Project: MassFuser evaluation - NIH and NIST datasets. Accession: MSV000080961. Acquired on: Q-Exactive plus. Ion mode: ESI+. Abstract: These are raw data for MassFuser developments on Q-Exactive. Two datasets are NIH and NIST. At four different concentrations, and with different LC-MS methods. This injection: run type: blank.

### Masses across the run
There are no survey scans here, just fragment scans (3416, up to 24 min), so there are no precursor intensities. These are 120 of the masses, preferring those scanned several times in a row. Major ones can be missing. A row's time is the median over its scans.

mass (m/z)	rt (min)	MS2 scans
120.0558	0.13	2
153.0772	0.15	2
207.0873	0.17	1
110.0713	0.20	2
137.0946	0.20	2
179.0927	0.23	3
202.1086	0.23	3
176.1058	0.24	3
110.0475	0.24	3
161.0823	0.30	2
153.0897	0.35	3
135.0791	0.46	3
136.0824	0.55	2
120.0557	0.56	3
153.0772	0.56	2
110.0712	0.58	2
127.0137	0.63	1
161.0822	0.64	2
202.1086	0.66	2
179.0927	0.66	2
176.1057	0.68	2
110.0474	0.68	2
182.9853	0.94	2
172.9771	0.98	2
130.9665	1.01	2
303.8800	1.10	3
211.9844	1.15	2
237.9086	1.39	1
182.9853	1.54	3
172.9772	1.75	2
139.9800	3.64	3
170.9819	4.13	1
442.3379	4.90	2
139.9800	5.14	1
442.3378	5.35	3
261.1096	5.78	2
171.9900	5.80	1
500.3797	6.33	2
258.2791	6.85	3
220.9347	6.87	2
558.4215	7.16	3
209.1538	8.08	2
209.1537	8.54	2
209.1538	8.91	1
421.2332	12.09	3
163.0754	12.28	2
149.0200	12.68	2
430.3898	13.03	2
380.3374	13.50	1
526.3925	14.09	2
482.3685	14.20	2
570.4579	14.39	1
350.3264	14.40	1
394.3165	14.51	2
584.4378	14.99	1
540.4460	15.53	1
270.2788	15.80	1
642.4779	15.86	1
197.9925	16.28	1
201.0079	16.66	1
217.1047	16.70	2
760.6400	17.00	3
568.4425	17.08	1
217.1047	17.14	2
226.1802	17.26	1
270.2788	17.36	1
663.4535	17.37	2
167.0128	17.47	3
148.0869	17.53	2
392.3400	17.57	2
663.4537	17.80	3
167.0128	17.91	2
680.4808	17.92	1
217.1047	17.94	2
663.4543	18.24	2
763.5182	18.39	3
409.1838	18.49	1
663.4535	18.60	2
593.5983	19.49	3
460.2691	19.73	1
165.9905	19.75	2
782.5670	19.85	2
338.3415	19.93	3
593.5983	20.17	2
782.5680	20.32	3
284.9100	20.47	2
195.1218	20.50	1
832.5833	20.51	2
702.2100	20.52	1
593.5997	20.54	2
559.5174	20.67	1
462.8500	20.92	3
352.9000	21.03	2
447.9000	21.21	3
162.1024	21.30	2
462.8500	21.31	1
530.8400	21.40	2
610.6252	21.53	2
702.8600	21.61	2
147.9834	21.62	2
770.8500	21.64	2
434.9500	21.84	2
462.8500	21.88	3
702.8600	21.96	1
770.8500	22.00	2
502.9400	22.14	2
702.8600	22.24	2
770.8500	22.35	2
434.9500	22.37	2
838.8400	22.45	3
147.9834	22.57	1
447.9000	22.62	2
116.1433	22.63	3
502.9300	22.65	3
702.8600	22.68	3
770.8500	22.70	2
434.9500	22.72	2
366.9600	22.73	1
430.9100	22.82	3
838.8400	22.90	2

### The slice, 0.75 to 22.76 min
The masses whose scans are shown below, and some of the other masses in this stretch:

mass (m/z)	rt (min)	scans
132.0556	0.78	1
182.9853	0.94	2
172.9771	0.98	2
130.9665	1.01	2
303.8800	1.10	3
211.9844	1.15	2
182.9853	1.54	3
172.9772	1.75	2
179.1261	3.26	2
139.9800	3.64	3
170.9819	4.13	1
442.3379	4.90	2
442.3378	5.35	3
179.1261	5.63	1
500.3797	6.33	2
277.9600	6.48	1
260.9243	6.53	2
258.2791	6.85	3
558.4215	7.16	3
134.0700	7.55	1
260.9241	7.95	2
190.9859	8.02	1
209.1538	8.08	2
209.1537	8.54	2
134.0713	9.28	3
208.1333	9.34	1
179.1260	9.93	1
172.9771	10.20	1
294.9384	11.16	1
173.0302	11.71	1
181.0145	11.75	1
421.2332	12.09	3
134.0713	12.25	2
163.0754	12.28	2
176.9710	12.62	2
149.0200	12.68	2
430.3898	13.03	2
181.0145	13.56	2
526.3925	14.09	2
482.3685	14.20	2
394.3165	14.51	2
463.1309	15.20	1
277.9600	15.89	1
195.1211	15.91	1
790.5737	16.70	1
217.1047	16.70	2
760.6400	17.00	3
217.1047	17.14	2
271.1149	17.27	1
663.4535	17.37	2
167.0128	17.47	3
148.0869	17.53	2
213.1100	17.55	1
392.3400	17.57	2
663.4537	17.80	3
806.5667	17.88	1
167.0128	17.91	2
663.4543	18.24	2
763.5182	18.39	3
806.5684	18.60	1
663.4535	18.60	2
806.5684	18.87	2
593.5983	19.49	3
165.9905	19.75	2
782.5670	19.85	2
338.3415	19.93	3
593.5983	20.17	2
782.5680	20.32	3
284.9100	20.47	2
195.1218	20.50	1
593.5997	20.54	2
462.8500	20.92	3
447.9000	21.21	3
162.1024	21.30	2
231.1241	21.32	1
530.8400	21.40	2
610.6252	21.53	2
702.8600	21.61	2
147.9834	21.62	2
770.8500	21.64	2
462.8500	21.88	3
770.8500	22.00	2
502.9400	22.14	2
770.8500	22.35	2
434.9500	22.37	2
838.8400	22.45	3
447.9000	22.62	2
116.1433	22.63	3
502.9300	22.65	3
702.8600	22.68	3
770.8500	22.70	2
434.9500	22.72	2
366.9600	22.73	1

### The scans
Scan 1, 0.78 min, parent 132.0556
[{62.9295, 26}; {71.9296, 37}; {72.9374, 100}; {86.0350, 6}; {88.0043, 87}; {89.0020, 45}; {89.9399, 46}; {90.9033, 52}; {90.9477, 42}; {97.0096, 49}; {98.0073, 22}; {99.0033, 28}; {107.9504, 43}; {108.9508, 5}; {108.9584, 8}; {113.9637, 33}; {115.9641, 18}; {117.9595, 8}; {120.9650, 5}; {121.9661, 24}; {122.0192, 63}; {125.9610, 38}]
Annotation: Tentative composition C7H6N3+. This scan alone may not settle the call. Some main peaks are unassigned, so the spectrum may be mixed.

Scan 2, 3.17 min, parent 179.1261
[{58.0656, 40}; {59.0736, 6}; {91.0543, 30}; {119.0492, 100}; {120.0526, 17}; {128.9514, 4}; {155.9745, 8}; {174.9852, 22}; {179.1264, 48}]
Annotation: Ion formula C11H16NO+; adduct and structure open. The selected precursor is its M+1 isotope peak. Confidence 0.98.

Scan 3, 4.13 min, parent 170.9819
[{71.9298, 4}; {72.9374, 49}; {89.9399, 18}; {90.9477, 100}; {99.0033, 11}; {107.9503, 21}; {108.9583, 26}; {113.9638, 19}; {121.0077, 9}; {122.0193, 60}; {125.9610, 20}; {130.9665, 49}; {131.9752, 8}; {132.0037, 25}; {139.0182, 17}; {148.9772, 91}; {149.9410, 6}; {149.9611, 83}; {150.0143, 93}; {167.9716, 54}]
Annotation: Reads as inorganic or metal-containing ion. Confidence 0.80.

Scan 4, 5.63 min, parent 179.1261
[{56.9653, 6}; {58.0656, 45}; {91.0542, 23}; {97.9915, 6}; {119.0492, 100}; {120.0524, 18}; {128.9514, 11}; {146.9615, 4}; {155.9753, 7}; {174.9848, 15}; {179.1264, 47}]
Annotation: Ion formula C11H16NO+; adduct and structure open. The selected precursor is its M+1 isotope peak. Confidence 0.98.

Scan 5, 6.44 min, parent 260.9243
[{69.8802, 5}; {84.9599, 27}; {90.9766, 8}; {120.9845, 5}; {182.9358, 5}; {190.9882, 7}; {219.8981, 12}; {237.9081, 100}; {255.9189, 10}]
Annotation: Reads as inorganic or metal-containing ion. Confidence 0.80.

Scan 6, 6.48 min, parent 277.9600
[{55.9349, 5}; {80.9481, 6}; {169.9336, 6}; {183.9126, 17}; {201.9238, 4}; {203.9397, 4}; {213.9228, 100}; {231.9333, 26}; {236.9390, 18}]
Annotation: Reads as inorganic or metal-containing ion. Confidence 0.80.

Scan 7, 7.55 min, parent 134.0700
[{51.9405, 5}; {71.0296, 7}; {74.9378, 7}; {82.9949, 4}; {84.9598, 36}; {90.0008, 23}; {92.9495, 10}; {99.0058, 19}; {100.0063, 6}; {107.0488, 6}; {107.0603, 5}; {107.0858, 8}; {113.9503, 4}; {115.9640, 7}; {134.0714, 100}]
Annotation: Precursor loses HCN to 107.0603. Formula: undetermined. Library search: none.

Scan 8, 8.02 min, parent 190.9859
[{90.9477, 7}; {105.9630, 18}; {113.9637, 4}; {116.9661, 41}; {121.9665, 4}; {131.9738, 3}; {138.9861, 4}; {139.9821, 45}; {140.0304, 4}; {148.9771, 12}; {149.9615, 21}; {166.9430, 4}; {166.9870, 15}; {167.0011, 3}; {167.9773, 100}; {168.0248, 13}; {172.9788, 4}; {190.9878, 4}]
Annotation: Reads as inorganic or metal-containing ion. Confidence 0.80.

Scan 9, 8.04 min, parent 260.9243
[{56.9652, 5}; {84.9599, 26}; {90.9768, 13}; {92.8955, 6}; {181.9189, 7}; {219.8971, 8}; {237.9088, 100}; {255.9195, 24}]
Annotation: Reads as inorganic or metal-containing ion. Confidence 0.80.

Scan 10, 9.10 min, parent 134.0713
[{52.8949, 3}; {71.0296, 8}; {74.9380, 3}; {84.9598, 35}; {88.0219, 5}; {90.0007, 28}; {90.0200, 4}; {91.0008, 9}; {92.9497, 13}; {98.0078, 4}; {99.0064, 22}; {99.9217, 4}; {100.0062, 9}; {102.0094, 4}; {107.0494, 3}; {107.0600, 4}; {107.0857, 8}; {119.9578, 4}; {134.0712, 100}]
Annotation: Tentative composition C7H8N3+. The call may need more than this one scan.

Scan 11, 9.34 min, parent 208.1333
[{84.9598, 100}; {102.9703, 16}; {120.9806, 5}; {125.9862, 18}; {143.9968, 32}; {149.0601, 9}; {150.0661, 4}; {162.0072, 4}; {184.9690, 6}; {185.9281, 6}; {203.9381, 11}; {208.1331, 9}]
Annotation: Tentative composition C12H18NO2+. Some main peaks are unassigned, so the spectrum may be mixed.

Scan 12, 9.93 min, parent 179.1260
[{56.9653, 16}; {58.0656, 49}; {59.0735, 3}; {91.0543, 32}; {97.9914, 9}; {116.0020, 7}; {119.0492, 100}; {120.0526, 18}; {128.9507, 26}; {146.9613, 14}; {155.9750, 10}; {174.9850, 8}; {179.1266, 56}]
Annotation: Ion formula C11H16NO+; adduct and structure open. The selected precursor is its M+1 isotope peak. Confidence 0.98.

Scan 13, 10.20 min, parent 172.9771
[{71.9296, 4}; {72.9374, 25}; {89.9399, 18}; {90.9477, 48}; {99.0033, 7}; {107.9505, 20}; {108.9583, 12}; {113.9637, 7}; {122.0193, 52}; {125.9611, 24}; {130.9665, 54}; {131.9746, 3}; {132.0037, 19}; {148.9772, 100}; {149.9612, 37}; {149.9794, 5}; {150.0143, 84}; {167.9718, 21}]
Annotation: Reads as inorganic or metal-containing ion. Confidence 0.80.

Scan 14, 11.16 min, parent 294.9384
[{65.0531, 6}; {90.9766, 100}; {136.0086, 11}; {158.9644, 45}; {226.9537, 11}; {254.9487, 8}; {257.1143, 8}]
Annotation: Reads as salt cluster ion. Confidence 0.80.

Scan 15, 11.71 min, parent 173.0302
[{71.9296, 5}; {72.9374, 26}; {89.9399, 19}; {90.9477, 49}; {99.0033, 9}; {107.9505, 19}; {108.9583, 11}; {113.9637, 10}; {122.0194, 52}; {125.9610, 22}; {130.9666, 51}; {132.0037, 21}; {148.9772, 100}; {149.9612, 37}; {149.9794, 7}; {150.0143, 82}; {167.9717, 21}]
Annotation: Reads as inorganic or metal-containing ion. Confidence 0.80.

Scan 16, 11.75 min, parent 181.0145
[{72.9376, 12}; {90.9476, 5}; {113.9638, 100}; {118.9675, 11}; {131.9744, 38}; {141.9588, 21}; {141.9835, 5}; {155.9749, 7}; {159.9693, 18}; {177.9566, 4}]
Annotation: Reads as inorganic or metal-containing ion. Confidence 0.80.

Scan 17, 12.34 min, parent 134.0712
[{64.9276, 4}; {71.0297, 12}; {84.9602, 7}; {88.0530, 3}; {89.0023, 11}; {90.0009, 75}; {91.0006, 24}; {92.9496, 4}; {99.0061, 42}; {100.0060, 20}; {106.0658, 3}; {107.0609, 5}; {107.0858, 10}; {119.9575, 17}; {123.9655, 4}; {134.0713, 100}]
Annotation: Tentative composition C7H8N3+. The call may need more than this one scan. Some main peaks are unassigned, so the spectrum may be mixed.

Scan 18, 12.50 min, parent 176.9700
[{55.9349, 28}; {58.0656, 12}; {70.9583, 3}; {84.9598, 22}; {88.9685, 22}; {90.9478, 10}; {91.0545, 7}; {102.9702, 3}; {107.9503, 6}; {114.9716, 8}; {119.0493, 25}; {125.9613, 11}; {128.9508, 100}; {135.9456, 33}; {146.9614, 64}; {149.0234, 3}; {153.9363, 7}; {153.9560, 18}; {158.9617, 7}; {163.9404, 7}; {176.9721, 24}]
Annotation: Reads as inorganic or metal-containing ion. Confidence 0.80.

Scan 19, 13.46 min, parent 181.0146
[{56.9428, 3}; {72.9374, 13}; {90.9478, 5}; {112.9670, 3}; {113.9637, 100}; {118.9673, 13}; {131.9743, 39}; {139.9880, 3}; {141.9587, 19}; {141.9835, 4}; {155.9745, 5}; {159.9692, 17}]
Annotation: Reads as inorganic or metal-containing ion. Confidence 0.80.

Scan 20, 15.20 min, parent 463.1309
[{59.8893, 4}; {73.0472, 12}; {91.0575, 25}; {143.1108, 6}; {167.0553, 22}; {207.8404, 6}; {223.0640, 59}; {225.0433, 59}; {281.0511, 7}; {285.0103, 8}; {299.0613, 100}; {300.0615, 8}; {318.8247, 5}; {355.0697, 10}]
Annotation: Reads as siloxane background ion. Confidence 0.90.

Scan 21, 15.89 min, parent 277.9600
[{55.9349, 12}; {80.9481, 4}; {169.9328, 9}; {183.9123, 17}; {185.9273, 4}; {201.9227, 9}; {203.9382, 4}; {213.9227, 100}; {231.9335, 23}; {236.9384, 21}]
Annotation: Reads as inorganic or metal-containing ion. Confidence 0.80.

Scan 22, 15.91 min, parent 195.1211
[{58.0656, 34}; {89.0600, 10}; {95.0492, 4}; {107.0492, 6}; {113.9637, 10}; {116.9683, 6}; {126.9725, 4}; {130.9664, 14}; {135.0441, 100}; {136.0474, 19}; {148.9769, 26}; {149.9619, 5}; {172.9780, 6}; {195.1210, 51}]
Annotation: Likely formula C11H15NO2 ([M+H]+, ion C11H16NO2+). The selected precursor is its M+1 isotope peak. Confidence 0.80.

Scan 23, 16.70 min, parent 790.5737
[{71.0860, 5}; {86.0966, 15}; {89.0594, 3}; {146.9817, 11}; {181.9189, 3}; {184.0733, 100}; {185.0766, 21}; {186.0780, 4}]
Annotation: Tentative composition C44H82NNaO7P+. Confidence 0.56.
Annotated peaks: 71.0860 = C5H11+ | 86.0966 = C5H12N+ | 146.9817 = C2H5NaO4P+

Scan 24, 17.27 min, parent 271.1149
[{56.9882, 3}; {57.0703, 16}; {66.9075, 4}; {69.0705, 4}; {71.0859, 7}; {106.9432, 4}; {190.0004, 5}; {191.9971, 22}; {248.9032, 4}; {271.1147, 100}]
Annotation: Formula: undetermined. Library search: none.

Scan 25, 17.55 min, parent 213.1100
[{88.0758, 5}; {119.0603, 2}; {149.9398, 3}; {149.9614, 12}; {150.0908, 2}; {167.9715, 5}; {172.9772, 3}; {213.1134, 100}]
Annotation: Reads as inorganic or metal-containing ion. Confidence 0.80.

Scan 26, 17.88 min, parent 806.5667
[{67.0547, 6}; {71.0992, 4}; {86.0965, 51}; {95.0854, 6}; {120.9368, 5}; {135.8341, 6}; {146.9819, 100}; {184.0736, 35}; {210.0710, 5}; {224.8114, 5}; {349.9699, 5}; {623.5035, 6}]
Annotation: Tentative composition C44H82NNaO8P+. Confidence 0.60.
Annotated peaks: 67.0547 = C5H7+ | 86.0965 = C5H12N+ | 95.0854 = C7H11+ | 146.9819 = C2H5NaO4P+

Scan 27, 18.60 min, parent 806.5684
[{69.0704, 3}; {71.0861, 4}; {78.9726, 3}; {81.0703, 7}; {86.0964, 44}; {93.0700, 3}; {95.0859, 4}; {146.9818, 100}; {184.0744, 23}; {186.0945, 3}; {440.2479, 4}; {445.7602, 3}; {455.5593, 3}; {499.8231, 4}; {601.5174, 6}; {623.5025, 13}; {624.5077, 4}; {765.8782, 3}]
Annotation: Likely formula C44H82NO8P ([M+Na]+, ion C44H82NNaO8P+). Confidence 0.80.
Annotated peaks: 81.0703 = C6H9+ | 86.0964 = C5H12N+ | 95.0859 = C7H11+ | 146.9818 = C2H5NaO4P+

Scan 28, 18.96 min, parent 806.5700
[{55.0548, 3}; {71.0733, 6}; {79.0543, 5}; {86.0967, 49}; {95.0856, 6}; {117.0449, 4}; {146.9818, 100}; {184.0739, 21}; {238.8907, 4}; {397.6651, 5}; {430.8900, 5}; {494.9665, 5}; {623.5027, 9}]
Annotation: Tentative composition C44H82NNaO8P+. Confidence 0.60. Likely class: Glycerophospholipids.
Annotated peaks: 79.0543 = C6H7+ | 86.0967 = C5H12N+ | 95.0856 = C7H11+ | 146.9818 = C2H5NaO4P+

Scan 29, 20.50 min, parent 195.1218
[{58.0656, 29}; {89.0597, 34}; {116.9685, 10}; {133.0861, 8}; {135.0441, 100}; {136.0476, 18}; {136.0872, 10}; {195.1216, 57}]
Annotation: Tentatively (4-carboxyphenyl)methyl-trimethylazanium, C[N+](C)(C)Cc1ccc(C(=O)O)cc1 (C11H16NO2, [M]+). The selected precursor is its M+1 isotope peak. Confidence 0.51.

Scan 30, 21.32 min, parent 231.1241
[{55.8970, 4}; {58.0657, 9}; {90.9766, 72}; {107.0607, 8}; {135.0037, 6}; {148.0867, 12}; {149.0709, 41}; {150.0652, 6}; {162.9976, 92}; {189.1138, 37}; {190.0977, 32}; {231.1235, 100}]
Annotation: Tentative composition C12H15N4O+. The call may need more than this one scan.

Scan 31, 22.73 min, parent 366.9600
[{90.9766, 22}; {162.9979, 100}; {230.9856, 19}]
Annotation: Reads as inorganic or metal-containing ion. Confidence 0.80.

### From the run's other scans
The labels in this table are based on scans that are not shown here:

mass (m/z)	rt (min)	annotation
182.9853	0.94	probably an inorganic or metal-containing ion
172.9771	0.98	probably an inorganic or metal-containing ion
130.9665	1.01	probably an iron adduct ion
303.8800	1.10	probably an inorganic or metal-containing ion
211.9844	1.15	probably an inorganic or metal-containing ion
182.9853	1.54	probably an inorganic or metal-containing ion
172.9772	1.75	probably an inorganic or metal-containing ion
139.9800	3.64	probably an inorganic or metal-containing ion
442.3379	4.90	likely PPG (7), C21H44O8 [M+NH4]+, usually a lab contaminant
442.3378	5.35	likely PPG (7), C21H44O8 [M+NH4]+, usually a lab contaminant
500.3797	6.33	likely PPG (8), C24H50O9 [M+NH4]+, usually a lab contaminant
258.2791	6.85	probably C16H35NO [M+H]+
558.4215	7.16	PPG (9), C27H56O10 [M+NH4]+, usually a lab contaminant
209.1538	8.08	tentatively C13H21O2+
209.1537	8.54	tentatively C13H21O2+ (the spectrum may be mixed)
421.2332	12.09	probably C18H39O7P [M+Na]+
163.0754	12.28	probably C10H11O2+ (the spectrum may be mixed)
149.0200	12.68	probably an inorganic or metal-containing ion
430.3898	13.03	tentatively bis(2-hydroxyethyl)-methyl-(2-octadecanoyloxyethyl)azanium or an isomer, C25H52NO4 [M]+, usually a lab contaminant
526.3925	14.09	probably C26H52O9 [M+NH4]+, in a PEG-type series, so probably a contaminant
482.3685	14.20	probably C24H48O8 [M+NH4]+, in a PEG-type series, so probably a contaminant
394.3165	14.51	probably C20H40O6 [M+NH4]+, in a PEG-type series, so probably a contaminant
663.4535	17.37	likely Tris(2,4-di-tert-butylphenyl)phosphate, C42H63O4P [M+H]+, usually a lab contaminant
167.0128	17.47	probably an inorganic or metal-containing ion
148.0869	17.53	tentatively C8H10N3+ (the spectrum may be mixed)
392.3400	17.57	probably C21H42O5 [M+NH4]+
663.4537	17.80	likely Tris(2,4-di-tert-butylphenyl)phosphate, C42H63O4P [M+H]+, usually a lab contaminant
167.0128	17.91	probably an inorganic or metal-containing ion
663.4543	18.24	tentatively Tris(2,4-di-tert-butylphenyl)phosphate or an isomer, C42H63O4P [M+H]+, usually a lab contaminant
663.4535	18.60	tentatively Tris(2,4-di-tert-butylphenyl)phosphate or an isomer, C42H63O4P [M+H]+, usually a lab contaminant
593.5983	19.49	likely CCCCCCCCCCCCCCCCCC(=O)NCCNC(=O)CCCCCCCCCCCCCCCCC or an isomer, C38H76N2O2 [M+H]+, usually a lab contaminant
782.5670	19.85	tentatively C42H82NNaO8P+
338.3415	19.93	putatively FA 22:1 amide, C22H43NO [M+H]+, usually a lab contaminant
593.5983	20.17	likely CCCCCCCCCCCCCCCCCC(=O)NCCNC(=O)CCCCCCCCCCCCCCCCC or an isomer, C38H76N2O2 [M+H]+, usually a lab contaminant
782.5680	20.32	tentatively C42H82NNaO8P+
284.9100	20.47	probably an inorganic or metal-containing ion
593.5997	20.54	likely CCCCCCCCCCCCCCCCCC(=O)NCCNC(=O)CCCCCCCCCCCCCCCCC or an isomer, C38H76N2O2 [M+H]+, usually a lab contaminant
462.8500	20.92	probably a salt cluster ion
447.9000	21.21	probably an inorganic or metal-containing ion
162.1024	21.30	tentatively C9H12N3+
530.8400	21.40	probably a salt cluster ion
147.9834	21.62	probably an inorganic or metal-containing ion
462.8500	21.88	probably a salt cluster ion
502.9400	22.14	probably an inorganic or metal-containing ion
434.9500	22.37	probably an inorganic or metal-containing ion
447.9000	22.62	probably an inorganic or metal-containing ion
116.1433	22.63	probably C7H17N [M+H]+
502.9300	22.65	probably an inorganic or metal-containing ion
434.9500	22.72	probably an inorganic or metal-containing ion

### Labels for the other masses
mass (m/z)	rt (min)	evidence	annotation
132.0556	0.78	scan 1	tentatively C7H6N3+ (the spectrum may be mixed)
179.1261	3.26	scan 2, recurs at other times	perhaps an isotope peak of C11H16NO+ (perhaps background, or a peak's tail)
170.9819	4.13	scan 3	probably an inorganic or metal-containing ion
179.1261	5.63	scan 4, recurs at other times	perhaps an isotope peak of C11H16NO+ (perhaps background, or a peak's tail)
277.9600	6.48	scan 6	probably an inorganic or metal-containing ion
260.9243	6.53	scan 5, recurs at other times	probably an inorganic or metal-containing ion (perhaps background, or a peak's tail)
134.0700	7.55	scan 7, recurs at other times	unassigned (perhaps background, or a peak's tail)
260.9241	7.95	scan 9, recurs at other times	probably an inorganic or metal-containing ion (perhaps background, or a peak's tail)
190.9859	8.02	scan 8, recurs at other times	probably an inorganic or metal-containing ion (perhaps background, or a peak's tail)
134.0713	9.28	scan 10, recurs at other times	tentatively C7H8N3+ (perhaps background, or a peak's tail)
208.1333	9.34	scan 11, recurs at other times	tentatively C12H18NO2+ (the spectrum may be mixed) (perhaps background, or a peak's tail)
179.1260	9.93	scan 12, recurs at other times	perhaps an isotope peak of C11H16NO+ (perhaps background, or a peak's tail)
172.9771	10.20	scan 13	probably an inorganic or metal-containing ion
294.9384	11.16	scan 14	probably a salt cluster ion
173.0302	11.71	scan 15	probably an inorganic or metal-containing ion
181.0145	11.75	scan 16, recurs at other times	probably an inorganic or metal-containing ion (perhaps background, or a peak's tail)
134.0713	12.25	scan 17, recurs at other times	tentatively C7H8N3+ (the spectrum may be mixed) (perhaps background, or a peak's tail)
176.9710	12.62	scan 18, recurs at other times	probably an inorganic or metal-containing ion (perhaps background, or a peak's tail)
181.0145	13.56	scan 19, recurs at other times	probably an inorganic or metal-containing ion (perhaps background, or a peak's tail)
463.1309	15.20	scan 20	probably a siloxane background ion
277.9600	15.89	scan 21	probably an inorganic or metal-containing ion
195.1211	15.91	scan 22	perhaps an isotope peak of C11H16NO2+
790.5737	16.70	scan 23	tentatively C44H82NNaO7P+
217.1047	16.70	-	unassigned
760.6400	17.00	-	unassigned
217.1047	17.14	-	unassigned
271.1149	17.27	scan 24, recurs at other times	unassigned (perhaps background, or a peak's tail)
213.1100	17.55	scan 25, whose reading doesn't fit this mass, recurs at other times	unassigned (perhaps background, or a peak's tail)
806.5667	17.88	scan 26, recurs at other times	tentatively C44H82NNaO8P+ (perhaps background, or a peak's tail)
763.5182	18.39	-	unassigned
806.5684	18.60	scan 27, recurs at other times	probably C44H82NO8P [M+Na]+ (perhaps background, or a peak's tail)
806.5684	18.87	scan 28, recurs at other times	tentatively C44H82NNaO8P+ (perhaps background, or a peak's tail)
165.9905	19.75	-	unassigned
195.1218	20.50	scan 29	perhaps an isotope peak of C11H16NO2+
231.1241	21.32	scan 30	tentatively C12H15N4O+
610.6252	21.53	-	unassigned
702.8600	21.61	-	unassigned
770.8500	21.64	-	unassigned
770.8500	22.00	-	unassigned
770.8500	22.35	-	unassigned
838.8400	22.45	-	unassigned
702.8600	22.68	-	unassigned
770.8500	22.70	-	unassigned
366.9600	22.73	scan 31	probably an inorganic or metal-containing ion